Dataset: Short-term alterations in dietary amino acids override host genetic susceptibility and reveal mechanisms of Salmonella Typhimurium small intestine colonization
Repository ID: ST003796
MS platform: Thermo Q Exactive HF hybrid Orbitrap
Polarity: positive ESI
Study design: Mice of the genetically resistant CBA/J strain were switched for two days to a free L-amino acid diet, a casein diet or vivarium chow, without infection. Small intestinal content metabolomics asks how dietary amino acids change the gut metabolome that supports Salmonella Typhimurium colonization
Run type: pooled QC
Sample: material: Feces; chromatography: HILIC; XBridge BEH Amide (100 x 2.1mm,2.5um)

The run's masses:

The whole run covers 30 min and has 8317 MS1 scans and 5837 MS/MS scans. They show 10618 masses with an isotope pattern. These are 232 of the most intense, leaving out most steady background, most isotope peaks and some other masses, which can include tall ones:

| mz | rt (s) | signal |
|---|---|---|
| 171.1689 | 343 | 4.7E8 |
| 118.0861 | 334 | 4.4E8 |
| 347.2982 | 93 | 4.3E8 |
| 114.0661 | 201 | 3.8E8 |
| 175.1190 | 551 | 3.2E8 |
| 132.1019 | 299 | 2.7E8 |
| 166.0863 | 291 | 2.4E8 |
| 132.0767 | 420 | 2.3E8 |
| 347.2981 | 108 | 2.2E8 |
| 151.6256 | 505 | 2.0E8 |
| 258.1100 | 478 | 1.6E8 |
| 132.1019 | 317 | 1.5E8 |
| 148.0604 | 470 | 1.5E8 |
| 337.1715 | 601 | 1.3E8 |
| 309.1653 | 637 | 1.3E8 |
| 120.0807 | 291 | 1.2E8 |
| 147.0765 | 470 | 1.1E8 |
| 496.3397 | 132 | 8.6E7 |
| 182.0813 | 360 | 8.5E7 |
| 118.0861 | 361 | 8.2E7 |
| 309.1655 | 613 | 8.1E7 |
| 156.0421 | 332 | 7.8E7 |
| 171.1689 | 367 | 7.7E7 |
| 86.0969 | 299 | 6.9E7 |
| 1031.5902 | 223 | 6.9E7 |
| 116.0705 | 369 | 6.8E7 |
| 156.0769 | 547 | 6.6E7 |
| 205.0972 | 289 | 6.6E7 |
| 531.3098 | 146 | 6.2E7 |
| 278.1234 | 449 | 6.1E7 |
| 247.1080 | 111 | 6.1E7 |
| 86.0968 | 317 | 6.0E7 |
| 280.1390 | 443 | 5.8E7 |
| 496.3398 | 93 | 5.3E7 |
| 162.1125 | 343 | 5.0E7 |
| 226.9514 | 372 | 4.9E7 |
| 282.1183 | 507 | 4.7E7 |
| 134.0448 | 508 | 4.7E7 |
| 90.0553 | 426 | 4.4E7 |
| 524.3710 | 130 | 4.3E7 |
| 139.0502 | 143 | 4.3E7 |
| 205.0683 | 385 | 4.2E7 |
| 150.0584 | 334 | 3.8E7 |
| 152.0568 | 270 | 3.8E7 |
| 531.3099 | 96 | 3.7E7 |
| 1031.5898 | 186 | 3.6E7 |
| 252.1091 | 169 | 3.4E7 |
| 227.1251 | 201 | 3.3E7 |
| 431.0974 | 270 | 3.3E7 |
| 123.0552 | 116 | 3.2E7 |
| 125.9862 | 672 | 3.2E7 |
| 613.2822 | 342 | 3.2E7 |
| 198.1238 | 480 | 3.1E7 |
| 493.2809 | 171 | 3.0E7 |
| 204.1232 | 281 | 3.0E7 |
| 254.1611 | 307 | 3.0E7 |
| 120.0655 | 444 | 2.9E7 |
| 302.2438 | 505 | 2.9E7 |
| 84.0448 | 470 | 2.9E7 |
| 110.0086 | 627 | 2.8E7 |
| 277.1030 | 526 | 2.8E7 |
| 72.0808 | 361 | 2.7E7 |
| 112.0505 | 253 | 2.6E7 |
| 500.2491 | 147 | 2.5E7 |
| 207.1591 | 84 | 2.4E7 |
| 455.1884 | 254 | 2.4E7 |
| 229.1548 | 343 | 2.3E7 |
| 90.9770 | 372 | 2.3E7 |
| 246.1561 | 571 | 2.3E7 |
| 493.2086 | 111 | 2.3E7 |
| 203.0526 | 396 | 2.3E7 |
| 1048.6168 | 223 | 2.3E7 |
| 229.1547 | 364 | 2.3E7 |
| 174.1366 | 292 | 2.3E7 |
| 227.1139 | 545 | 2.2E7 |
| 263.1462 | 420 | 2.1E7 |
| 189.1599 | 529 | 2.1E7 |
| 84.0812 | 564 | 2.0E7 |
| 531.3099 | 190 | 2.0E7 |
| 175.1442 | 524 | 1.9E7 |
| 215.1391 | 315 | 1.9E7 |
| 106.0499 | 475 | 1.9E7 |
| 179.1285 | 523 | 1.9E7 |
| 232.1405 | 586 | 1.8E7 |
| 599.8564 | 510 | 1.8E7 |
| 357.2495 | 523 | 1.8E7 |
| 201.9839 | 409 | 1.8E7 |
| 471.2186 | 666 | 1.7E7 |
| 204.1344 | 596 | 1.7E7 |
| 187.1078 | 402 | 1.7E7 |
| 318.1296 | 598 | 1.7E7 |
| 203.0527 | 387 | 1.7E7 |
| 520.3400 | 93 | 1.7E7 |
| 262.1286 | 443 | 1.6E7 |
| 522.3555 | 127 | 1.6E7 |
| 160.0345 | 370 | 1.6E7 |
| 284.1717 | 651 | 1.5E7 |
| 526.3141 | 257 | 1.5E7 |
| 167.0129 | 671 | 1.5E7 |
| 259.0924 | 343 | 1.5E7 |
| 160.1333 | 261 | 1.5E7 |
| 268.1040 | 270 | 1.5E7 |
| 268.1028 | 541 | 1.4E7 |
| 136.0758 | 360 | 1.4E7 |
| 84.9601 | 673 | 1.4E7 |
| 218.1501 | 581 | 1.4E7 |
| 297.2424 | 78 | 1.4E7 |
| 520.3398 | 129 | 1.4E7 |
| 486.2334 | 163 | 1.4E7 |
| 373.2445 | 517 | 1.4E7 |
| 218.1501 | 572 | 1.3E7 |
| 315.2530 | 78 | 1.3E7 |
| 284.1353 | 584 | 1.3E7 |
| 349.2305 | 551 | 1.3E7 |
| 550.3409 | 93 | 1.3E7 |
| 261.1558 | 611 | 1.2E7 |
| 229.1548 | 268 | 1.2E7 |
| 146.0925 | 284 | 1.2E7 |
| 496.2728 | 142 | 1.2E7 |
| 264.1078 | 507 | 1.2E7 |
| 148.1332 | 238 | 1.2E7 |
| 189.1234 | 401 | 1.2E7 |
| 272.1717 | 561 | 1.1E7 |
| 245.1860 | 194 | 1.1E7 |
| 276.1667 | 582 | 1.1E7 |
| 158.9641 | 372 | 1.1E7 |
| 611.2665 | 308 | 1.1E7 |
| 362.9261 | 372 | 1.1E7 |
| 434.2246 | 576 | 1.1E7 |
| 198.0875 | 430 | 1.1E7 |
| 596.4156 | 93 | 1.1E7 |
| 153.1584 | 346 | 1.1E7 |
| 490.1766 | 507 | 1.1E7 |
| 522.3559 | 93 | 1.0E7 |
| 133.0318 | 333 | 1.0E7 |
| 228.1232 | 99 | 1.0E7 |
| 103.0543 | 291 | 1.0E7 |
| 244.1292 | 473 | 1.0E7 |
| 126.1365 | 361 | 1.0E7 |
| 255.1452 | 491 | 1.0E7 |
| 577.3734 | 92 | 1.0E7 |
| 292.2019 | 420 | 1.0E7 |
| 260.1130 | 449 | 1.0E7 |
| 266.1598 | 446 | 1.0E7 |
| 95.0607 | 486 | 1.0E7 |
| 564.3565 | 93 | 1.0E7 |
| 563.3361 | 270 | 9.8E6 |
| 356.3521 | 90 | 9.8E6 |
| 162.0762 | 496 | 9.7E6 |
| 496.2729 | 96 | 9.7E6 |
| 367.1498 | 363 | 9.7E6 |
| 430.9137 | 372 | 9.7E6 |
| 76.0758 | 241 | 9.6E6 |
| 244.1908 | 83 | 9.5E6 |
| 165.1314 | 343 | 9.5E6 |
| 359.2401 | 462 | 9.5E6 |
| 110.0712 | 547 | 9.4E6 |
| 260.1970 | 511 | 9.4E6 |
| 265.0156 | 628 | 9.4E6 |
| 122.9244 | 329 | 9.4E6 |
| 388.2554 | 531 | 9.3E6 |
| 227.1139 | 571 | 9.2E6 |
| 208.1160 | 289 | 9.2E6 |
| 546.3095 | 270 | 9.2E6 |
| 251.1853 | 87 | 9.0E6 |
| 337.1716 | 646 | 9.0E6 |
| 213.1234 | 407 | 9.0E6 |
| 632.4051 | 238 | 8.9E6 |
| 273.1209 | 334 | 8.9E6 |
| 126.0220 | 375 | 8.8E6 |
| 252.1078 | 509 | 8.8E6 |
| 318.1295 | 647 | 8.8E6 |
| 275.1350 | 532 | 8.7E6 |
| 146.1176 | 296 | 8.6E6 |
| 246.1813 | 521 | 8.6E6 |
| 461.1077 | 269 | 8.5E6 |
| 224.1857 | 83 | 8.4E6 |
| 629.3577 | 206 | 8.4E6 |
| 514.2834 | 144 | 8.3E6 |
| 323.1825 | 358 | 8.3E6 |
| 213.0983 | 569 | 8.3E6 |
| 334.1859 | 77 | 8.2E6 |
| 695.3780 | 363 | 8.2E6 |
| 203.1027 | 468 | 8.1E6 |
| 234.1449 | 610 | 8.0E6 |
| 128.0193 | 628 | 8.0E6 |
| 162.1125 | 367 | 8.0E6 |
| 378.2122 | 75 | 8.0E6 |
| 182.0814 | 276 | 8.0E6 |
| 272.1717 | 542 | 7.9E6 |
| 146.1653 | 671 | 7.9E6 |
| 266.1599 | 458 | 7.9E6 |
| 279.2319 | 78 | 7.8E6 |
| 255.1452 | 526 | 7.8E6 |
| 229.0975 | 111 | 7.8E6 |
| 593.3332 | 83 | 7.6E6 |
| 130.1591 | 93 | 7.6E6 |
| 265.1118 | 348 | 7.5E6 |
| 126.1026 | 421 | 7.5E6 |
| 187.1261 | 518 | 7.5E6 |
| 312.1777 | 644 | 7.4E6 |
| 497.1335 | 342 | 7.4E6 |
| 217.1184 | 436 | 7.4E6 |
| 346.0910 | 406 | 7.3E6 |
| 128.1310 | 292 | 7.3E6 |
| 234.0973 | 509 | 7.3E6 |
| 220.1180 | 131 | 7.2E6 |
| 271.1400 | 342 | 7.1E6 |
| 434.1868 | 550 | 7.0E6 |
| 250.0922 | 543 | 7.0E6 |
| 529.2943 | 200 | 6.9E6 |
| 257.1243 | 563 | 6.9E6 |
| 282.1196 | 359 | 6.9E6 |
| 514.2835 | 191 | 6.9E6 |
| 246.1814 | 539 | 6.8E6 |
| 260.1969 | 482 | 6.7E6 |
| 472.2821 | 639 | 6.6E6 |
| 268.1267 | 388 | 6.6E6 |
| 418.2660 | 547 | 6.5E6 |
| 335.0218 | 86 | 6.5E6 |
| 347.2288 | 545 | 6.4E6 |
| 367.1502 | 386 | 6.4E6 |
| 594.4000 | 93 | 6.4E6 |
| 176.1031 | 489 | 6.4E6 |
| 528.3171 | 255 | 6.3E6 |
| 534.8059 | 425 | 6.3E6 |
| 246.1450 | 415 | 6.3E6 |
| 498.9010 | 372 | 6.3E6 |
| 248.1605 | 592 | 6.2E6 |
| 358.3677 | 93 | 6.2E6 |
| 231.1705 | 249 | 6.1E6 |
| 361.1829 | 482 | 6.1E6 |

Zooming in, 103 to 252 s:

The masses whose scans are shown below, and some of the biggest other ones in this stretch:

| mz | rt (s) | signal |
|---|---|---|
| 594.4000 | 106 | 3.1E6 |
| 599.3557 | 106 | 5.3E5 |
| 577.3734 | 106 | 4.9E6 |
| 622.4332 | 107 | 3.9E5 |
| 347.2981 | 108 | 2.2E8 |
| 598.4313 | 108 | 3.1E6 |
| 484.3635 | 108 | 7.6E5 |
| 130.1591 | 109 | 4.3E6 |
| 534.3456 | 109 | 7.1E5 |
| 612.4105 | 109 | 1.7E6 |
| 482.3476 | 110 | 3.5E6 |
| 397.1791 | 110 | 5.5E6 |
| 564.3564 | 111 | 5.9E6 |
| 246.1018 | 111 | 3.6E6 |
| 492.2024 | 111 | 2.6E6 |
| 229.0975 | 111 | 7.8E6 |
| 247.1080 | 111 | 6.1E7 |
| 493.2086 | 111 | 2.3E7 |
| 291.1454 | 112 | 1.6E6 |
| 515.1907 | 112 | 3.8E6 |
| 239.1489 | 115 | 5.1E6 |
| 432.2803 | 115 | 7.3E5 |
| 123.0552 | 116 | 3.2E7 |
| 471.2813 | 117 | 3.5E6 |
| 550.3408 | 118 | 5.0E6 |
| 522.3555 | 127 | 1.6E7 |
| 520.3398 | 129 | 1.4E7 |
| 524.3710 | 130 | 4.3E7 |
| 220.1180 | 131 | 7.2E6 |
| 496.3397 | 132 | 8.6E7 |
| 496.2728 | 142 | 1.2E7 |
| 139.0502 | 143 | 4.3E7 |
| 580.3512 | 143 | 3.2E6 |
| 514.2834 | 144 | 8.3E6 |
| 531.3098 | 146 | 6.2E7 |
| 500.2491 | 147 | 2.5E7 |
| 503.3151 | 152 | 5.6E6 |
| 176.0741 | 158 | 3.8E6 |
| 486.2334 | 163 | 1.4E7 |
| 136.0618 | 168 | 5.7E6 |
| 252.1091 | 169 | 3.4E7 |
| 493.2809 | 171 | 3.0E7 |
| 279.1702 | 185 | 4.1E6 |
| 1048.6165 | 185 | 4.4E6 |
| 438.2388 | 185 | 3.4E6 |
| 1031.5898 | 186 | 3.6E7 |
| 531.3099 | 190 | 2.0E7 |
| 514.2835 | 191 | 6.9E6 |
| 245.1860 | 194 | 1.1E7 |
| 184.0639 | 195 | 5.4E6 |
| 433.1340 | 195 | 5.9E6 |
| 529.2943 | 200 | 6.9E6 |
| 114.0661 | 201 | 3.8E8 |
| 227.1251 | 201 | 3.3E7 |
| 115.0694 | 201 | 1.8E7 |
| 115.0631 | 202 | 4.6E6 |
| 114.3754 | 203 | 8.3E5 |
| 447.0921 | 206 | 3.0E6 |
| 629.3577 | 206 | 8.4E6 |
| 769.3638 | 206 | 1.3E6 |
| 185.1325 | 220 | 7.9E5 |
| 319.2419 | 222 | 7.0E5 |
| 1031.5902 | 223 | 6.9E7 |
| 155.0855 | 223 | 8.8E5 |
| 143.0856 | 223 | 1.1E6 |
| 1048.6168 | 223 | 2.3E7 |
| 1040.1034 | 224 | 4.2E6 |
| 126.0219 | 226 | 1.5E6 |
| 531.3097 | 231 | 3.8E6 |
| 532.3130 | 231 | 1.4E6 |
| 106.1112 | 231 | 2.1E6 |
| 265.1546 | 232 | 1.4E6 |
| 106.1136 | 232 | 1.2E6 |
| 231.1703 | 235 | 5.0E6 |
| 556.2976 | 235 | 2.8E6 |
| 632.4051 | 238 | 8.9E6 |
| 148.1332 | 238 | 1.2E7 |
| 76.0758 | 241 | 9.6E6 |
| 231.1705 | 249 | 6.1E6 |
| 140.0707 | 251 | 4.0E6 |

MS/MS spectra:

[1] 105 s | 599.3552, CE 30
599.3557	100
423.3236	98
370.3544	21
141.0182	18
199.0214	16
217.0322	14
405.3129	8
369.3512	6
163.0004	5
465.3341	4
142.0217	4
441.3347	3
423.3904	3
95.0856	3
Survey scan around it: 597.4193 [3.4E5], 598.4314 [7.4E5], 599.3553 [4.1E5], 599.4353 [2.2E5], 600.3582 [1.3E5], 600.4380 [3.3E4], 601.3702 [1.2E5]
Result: Likely formula C33H52O8 ([M+Na]+, ion C33H52NaO8+).
Peak assignments:
- 141.0182: C6H5O4+
- 163.0004: C6H4NaO4+
- 199.0214: C6H8NaO6+
- 217.0322: C6H10NaO7+
- 369.3512: C27H45+
- 405.3129: C27H42NaO+
- 423.3236: C27H44NaO2+
- 465.3341: C29H46NaO3+
- 599.3557: precursor
Possible structures for C33H52O8 [M+Na]+ (probability):
- calcidiol 3-O-(beta-glucuronide), C=C1CCC(OC2OC(C(=O)O)C(O)C(O)C2O)CC1=CC=C1CCCC2(C)C1CCC2C(C)CCCC(C)(C)O, p=18%
- calcidiol 25-O-(beta-glucuronide), C=C1CCC(O)CC1=CC=C1CCCC2(C)C1CCC2C(C)CCCC(C)(C)OC1OC(C(=O)O)C(O)C(O)C1O, p=15%
- 1-Hydroxyvitamin D3 3-glucopyranoside, C=C1C(=CC=C2CCCC3(C)C2CCC3C(C)CCCC(C)C)CC(OC2OC(C(=O)O)C(O)C(O)C2O)CC1O, p=5%
- none of these, p=62%

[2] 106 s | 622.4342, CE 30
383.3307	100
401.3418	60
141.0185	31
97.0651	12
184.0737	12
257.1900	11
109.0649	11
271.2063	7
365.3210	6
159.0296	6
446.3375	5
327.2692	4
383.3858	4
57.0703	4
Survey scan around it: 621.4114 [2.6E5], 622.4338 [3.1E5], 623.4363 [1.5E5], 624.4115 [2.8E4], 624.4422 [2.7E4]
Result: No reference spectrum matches. No confident formula. By mass alone: 141.0185 C6H5O4+, 109.0649 C7H9O+, 97.0651 C6H9O+.

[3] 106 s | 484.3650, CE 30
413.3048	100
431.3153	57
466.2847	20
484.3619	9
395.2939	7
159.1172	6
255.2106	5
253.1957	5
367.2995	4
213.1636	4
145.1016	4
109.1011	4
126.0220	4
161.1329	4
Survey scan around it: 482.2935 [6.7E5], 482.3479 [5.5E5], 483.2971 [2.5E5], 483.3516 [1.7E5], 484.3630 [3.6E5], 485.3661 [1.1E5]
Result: Tentative composition C27H50NO6+. A better scan would help confirm this.
Peak assignments:
- 109.1011: C8H13+
- 145.1016: C11H13+
- 159.1172: C12H15+
- 161.1329: C12H17+
- 213.1636: C16H21+
- 253.1957: C19H25+
- 255.2106: C19H27+
- 367.2995: C26H39O+
- 395.2939: C27H39O2+
- 413.3048: C27H41O3+
- 431.3153: C27H43O4+
- 484.3619: precursor
Possible structures for C27H46O6 [M+NH4]+ (probability):
- CC(CCC(O)C(C)C(=O)O)C1CCC2C3C(O)CC4CC(O)CCC4(C)C3CC(O)C12C, p=15%
- CC(CCCC(CO)C(=O)O)C1CCC2C3C(O)CC4CC(O)CCC4(C)C3CC(O)C12C, p=8%
- none of these, p=77%

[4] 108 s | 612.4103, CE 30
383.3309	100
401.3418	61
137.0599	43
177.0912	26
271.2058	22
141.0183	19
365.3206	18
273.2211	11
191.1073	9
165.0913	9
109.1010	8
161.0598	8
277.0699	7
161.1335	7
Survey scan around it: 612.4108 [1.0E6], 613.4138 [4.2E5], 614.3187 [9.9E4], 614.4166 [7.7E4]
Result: Tentative composition C33H58NO9+. Another ion of the same compound would help confirm this.
Peak assignments:
- 109.1010: C8H13+
- 137.0599: C8H9O2+
- 141.0183: C6H5O4+
- 161.0598: C10H9O2+
- 161.1335: C12H17+
- 165.0913: C10H13O2+
- 177.0912: C11H13O2+
- 191.1073: C12H15O2+
- 271.2058: C19H27O+
- 273.2211: C19H29O+
- 383.3309: C27H43O+
- 401.3418: C27H45O2+

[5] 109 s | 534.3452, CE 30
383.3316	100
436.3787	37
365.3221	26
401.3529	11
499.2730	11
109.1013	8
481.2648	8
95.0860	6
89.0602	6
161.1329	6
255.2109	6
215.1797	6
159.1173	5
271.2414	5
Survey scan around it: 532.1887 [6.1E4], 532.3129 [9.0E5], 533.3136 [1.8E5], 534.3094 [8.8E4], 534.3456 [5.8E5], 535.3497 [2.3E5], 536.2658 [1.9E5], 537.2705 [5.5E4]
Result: Ion formula C27H52NO7S+; adduct and structure open. A better scan would help confirm this.

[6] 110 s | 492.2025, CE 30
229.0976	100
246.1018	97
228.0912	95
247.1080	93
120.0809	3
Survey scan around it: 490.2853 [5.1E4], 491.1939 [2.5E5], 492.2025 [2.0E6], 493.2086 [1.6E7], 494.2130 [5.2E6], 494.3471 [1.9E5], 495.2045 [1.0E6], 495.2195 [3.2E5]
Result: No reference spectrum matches. No confident formula.

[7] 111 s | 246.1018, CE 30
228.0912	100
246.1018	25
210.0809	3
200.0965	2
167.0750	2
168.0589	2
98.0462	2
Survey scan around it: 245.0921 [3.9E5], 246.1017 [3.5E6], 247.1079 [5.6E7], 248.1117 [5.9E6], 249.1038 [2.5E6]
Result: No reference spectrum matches. No confident formula. Precursor loses H2O to 228.0912.

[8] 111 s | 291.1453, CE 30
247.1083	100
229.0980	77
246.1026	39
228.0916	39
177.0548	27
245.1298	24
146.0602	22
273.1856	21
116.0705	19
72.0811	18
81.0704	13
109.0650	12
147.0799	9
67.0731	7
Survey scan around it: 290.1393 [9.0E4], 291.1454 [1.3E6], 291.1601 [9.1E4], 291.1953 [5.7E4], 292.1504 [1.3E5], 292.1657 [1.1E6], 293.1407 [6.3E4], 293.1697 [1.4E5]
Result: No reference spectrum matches. No confident formula. By mass alone: 116.0705 C5H10NO2+, 109.0650 C7H9O+, 81.0704 C6H9+, 72.0811 C4H10N+.

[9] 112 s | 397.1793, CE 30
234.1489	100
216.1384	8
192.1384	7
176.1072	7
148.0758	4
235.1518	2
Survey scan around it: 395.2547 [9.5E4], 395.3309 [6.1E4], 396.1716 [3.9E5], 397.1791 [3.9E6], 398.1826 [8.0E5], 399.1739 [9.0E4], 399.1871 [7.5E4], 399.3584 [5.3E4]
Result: Likely formula C19H28N2O5S ([M+H]+, ion C19H29N2O5S+). Class: Carboxylic acids and derivatives.
Peak assignments:
- 148.0758: C9H10NO+
- 176.1072: C11H14NO+
- 192.1384: C12H18NO+
- 216.1384: C14H18NO+
- 234.1489: C14H20NO2+

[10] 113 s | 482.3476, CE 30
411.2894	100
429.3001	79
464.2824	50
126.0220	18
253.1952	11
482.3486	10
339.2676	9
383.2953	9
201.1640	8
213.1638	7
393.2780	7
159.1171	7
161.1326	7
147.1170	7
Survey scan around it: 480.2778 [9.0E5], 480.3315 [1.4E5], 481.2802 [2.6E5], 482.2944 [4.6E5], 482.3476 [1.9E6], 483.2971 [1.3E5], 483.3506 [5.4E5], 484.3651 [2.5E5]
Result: Likely formula C27H44O6 ([M+NH4]+, ion C27H48NO6+). Class: Steroids and steroid derivatives.
Peak assignments:
- 147.1170: C11H15+
- 159.1171: C12H15+
- 161.1326: C12H17+
- 201.1640: C15H21+
- 213.1638: C16H21+
- 253.1952: C19H25+
- 339.2676: C24H35O+
- 383.2953: C26H39O2+
- 393.2780: C27H37O2+
- 411.2894: C27H39O3+
- 429.3001: C27H41O4+
- 482.3486: precursor

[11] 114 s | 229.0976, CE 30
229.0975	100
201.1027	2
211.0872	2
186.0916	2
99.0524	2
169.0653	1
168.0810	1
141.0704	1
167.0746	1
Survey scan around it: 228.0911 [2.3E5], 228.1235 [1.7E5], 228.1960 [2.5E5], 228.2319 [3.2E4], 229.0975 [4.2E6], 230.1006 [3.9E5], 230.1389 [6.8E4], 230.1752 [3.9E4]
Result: Likely formula C13H14N2O3 ([M+H-H2O]+, ion C13H13N2O2+). Another ion of the same compound would help confirm this.
Peak assignments:
- 141.0704: C11H9+
- 168.0810: C12H10N+
- 169.0653: C12H9O+
- 186.0916: C12H12NO+
- 201.1027: C12H13N2O+
- 211.0872: C13H11N2O+
- 229.0975: precursor

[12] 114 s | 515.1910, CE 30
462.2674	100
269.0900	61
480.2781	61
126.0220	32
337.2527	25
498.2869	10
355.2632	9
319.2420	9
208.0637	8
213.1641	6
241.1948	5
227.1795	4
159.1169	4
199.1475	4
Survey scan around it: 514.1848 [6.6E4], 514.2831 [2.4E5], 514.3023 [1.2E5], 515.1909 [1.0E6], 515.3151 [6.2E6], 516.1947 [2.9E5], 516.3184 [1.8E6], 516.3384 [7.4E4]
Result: Elutes with scan 11, and together they fit one molecule, C13H14N2O3, as [M+H-H2O]+ there and [2M+Na]+ here. That would make the ion C26H28N4NaO6+.

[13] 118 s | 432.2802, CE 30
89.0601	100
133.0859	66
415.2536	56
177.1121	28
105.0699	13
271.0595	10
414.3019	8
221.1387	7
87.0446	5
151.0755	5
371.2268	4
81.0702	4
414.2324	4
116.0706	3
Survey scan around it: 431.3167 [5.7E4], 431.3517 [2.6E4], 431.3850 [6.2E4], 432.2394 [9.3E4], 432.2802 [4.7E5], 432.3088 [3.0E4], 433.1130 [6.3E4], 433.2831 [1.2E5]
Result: Likely Nonaethylene glycol, OCCOCCOCCOCCOCCOCCOCCOCCOCCO (C18H38O10, [M+NH4]+). Class: Organooxygen compounds.
Peak assignments:
- 81.0702: C6H9+
- 87.0446: C4H7O2+
- 89.0601: C4H9O2+
- 105.0699: C8H9+
- 133.0859: C6H13O3+
- 151.0755: C9H11O2+
- 177.1121: C8H17O4+
- 221.1387: C10H21O5+
- 371.2268: C16H35O9+
- 415.2536: C18H39O10+
Possible structures for C18H38O10 [M+NH4]+ (probability):
- Nonaethylene glycol, OCCOCCOCCOCCOCCOCCOCCOCCOCCO, p=85%
- none of these, p=15%

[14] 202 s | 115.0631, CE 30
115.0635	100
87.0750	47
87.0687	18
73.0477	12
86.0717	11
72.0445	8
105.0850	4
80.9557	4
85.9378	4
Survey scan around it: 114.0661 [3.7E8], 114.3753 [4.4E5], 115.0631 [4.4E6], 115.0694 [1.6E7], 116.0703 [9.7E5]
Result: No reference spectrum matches. No confident formula. Precursor loses CO to 87.0687. By mass alone: 72.0445 C3H6NO+. The spectrum may be mixed.

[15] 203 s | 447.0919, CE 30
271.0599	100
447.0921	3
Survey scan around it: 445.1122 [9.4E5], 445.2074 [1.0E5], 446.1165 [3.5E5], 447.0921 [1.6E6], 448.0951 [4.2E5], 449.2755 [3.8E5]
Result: Tentative composition C21H19O11+. A better scan would help confirm this.
Peak assignments:
- 271.0599: C15H11O5+
- 447.0921: precursor
Possible structures for C21H18O11 [M+H]+ (probability):
- O=C(O)C1C(O)OC(Oc2cc3oc(-c4ccccc4)cc(=O)c3c(O)c2O)C(O)C1O, p=4%
- O=C(O)C1OC(Oc2ccc(-c3coc4cc(O)cc(O)c4c3=O)cc2)C(O)C(O)C1O, p=4%
- O=C(O)C1OC(Oc2c(O)cc3c(=O)cc(-c4ccccc4)oc3c2O)C(O)C(O)C1O, p=4%
- baicalin, O=C(O)C1OC(Oc2cc3oc(-c4ccccc4)cc(=O)c3c(O)c2O)C(O)C(O)C1O, p=3%
- none of these, p=85%

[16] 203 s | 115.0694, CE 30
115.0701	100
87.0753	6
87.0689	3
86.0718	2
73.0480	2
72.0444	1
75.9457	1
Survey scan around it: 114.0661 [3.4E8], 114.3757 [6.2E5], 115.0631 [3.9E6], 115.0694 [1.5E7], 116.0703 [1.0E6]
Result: Ion formula C4H8N3O+; adduct and structure open. What was isolated is the M+1 isotope of that ion.

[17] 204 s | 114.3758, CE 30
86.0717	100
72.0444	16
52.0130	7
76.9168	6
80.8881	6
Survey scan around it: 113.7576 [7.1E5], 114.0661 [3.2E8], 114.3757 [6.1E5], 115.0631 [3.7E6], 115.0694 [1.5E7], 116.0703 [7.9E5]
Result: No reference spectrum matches. No confident formula. The spectrum may be mixed.

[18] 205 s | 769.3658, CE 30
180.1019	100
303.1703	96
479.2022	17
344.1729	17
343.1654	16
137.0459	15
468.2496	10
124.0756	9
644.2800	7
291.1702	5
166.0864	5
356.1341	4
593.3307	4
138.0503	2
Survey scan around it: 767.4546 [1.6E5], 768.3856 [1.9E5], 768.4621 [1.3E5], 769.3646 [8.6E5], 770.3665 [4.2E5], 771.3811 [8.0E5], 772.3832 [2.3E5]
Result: Tentative composition C39H53N4O12+.
Peak assignments:
- 124.0756: C7H10NO+
- 137.0459: C5H5N4O+
- 166.0864: C9H12NO2+
- 180.1019: C10H14NO2+
- 291.1702: C16H23N2O3+
- 303.1703: C17H23N2O3+
- 343.1654: C19H23N2O4+
- 344.1729: C19H24N2O4+•
- 356.1341: C16H22NO8+
- 468.2496: C26H34N3O5+
- 479.2022: C23H31N2O9+

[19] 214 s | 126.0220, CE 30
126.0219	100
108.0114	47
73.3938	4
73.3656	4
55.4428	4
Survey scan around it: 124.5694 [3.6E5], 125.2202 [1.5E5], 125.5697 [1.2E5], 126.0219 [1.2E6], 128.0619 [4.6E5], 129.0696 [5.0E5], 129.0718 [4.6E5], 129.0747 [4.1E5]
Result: Likely Taurine, NCCS(=O)(=O)O (C2H7NO3S, [M+H]+). A better scan would help confirm this.
Peak assignments:
- 108.0114: C2H6NO2S+
- 126.0219: precursor
Possible structures for C2H7NO3S [M+H]+ (probability):
- Taurine, NCCS(=O)(=O)O, p=71%
- none of these, p=29%

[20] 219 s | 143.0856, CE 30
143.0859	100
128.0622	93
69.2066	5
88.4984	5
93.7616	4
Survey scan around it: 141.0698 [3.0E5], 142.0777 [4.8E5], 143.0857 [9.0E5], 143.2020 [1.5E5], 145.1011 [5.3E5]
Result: Ion formula C11H11+; adduct and structure open. A better scan would help confirm this.
Peak assignments:
- 128.0622: C10H8+•
- 143.0859: precursor

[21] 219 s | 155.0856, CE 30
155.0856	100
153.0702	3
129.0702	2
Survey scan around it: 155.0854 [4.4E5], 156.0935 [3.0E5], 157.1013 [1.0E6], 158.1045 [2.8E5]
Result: Ion formula C12H11+; adduct and structure open.

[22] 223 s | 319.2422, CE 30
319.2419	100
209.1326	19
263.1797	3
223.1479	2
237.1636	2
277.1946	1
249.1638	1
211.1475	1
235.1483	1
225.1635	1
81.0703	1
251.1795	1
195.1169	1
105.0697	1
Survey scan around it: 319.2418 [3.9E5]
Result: Tentative composition C24H31+.
Peak assignments:
- 81.0703: C6H9+
- 209.1326: C16H17+
- 211.1475: C16H19+
- 223.1479: C17H19+
- 225.1635: C17H21+
- 235.1483: C18H19+
- 237.1636: C18H21+
- 249.1638: C19H21+
- 263.1797: C20H23+
- 277.1946: C21H25+
- 319.2419: precursor

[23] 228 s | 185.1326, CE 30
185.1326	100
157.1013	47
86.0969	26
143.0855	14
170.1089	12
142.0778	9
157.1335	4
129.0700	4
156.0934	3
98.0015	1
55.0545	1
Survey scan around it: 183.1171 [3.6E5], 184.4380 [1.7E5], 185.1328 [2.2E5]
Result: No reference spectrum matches. No confident formula. Precursor loses C2H4 to 157.1013, C3H6 to 143.0855. By mass alone: 157.1013 C12H13+, 143.0855 C11H11+, 129.0700 C10H9+.

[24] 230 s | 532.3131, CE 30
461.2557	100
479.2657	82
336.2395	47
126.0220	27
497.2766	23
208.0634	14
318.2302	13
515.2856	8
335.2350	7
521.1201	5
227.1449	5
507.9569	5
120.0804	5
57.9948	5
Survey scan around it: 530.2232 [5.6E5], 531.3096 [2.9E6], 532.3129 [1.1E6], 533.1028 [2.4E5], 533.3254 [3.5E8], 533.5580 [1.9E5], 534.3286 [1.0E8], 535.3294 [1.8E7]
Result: Ion formula C26H47N2O7S+; adduct and structure open. What was isolated is the M+1 isotope of that ion.

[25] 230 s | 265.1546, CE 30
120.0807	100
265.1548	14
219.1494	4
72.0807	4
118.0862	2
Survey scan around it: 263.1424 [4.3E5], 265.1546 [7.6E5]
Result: [M+H]+ of C14H20N2O3; probably Phenylalanylvaline, CC(C)C(NC(=O)C(N)Cc1ccccc1)C(=O)O or a near isomer. Class: Carboxylic acids and derivatives.
Peak assignments:
- 120.0807: C8H10N+
- 265.1548: precursor

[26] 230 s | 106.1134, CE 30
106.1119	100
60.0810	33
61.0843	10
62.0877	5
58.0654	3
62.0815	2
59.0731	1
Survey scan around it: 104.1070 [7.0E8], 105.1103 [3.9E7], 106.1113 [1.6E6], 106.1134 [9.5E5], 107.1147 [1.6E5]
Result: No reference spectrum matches. No confident formula.

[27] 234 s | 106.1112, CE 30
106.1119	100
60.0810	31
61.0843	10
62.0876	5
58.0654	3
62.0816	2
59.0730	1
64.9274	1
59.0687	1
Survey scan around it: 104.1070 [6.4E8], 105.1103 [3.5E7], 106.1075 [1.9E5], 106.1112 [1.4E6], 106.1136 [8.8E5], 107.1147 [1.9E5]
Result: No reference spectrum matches. No confident formula. By mass alone: 60.0810 C3H10N+.

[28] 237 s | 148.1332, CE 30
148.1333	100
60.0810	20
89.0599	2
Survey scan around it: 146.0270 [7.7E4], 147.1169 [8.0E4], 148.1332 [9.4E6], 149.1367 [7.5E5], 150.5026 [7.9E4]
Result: Ion formula C7H18NO2+; adduct and structure open. Class: Organonitrogen compounds.
Peak assignments:
- 60.0810: C3H10N+
- 148.1333: precursor
Possible structures for C7H18NO2 [M]+ (probability):
- 2-(2-hydroxyethoxy)ethyl-trimethylazanium, C[N+](C)(C)CCOCCO, p=14%
- CC(O)C(O)C[N+](C)(C)C (in silico), p=8%
- 2,4-dihydroxybutyl(trimethyl)azanium, C[N+](C)(C)CC(O)CCO, p=5%
- none of these, p=73%

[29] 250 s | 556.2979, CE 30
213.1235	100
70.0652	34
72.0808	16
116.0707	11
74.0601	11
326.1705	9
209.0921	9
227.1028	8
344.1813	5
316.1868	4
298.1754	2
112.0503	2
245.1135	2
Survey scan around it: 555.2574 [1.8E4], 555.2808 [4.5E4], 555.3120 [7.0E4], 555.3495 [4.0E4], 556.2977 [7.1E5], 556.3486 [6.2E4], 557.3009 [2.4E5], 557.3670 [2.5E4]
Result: Likely formula C25H41N5O9 ([M+H]+, ion C25H42N5O9+). Class: Polypeptides.
Peak assignments:
- 70.0652: C4H8N+
- 72.0808: C4H10N+
- 74.0601: C3H8NO+
- 116.0707: C5H10NO2+
- 209.0921: C10H13N2O3+
- 213.1235: C10H17N2O3+
- 227.1028: C10H15N2O4+
- 326.1705: C15H24N3O5+
- 344.1813: C15H26N3O6+
Possible structures for C25H41N5O9 [M+H]+ (probability):
- CC(=O)NC(C(=O)NC(C(=O)NC(C(=O)N1CCCC1C(=O)N1CCCC1C(=O)O)C(C)C)C(C)O)C(C)O (in silico), p=20%
- none of these, p=80%

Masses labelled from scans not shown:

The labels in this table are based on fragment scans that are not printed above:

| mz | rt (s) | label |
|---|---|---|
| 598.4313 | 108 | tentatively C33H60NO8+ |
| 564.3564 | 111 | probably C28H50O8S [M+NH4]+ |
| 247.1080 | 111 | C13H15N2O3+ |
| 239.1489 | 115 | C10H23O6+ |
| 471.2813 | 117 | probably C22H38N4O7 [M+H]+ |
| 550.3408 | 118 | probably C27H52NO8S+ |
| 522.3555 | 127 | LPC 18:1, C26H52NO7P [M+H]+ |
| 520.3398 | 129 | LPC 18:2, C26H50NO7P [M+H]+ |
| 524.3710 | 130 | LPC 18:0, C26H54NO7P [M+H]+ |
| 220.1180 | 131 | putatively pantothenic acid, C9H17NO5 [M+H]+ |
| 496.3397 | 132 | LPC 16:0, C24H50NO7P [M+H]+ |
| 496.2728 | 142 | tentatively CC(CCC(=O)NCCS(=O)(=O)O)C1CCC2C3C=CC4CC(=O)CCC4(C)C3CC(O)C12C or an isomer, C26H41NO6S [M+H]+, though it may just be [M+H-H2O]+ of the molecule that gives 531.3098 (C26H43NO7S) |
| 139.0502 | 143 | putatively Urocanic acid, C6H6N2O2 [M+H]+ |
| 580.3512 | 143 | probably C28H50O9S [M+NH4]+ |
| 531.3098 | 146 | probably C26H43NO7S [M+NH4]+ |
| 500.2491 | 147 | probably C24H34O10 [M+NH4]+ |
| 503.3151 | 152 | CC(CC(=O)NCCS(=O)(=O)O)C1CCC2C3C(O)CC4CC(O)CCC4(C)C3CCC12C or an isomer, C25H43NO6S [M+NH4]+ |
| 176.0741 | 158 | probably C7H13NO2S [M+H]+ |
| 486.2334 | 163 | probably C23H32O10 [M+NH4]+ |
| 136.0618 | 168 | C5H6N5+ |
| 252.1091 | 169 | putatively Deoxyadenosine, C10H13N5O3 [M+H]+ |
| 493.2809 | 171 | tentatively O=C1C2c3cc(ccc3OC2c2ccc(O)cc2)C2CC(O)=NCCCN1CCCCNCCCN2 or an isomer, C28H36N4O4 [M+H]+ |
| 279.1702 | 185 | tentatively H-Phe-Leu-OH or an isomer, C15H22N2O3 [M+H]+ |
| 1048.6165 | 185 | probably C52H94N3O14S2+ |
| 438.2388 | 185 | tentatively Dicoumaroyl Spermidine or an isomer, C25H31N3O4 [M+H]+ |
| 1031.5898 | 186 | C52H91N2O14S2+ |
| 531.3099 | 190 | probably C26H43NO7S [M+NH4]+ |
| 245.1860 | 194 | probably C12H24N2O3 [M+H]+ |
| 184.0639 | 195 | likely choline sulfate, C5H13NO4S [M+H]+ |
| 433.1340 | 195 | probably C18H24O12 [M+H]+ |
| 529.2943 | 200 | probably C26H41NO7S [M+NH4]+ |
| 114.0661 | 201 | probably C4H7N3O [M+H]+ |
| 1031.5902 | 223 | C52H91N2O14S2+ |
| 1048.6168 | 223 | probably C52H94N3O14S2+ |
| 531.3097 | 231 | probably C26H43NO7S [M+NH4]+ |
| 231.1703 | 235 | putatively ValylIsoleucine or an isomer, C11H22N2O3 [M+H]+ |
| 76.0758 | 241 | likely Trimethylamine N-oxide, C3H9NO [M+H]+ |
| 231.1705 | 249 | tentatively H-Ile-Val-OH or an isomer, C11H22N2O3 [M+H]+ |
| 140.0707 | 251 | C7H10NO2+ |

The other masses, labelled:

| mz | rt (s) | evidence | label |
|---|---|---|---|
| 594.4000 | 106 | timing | probably [M+NH4]+ of the molecule that gives 599.3557 (C33H52O8) |
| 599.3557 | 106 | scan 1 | probably C33H52O8 [M+Na]+ |
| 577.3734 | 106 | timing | probably [M+H]+ of the molecule that gives 599.3557 (C33H52O8) |
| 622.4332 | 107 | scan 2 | unassigned |
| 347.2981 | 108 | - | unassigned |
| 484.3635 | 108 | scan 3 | tentatively C27H50NO6+ |
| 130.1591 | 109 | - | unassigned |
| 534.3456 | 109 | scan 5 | probably C27H52NO7S+ |
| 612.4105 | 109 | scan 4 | tentatively C33H58NO9+ |
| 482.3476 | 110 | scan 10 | probably C27H44O6 [M+NH4]+ |
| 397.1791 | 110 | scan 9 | probably C19H28N2O5S [M+H]+ |
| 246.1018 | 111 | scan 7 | unassigned |
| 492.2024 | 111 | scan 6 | unassigned |
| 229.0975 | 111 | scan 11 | probably C13H14N2O3 [M+H-H2O]+ |
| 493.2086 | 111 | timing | probably [2M+H]+ of the molecule that gives 247.1080 (C13H14N2O3) |
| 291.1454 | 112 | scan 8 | unassigned |
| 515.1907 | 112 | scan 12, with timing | probably [2M+Na]+ of the molecule that gives 247.1080 (C13H14N2O3) |
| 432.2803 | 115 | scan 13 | likely Nonaethylene glycol, C18H38O10 [M+NH4]+, usually a lab contaminant |
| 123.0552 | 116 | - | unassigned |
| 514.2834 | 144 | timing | probably [M+H]+ of the molecule that gives 531.3098 (C26H43NO7S) |
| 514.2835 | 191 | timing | probably [M+H]+ of the molecule that gives 531.3099 (C26H43NO7S) |
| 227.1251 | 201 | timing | probably [2M+H]+ of the molecule that gives 114.0661 (C4H7N3O) |
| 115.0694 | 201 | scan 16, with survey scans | probably an isotope peak of 114.0661 |
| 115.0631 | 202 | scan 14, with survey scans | probably an isotope peak of 114.0661 |
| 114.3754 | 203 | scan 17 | unassigned |
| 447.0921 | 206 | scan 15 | tentatively C21H19O11+ |
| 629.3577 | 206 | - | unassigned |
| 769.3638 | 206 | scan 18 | tentatively C39H53N4O12+ |
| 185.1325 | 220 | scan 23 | unassigned |
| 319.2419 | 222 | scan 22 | tentatively C24H31+ |
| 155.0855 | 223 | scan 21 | probably C12H11+ |
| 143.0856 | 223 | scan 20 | probably C11H11+ |
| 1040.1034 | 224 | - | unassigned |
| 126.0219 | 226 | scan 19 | likely Taurine, C2H7NO3S [M+H]+ |
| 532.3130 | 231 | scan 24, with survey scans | probably an isotope peak of 531.3097 |
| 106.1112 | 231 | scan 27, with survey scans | probably an isotope peak of 104.1070 |
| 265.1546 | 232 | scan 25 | likely Phenylalanylvaline or an isomer, C14H20N2O3 [M+H]+ |
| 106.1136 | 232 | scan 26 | unassigned |
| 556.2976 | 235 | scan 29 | probably C25H41N5O9 [M+H]+ |
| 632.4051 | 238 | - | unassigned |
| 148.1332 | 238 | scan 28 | C7H18NO2+ |

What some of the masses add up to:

- At 106 s, 3 masses probably come from one molecule, C33H52O8: 599.3557 [M+Na]+, 577.3734 [M+H]+ and 594.4000 [M+NH4]+.
- At 111 s, 3 masses probably come from one molecule, C13H14N2O3: 247.1080 [M+H]+, 493.2086 [2M+H]+ and 515.1907 [2M+Na]+.
- At 146 s, 2 masses probably come from one molecule, C26H43NO7S: 531.3098 [M+NH4]+ and 514.2834 [M+H]+.
- At 190 s, 2 masses probably come from one molecule, C26H43NO7S: 531.3099 [M+NH4]+ and 514.2835 [M+H]+.
- At 201 s, 2 masses probably come from one molecule, C4H7N3O: 114.0661 [M+H]+ and 227.1251 [2M+H]+.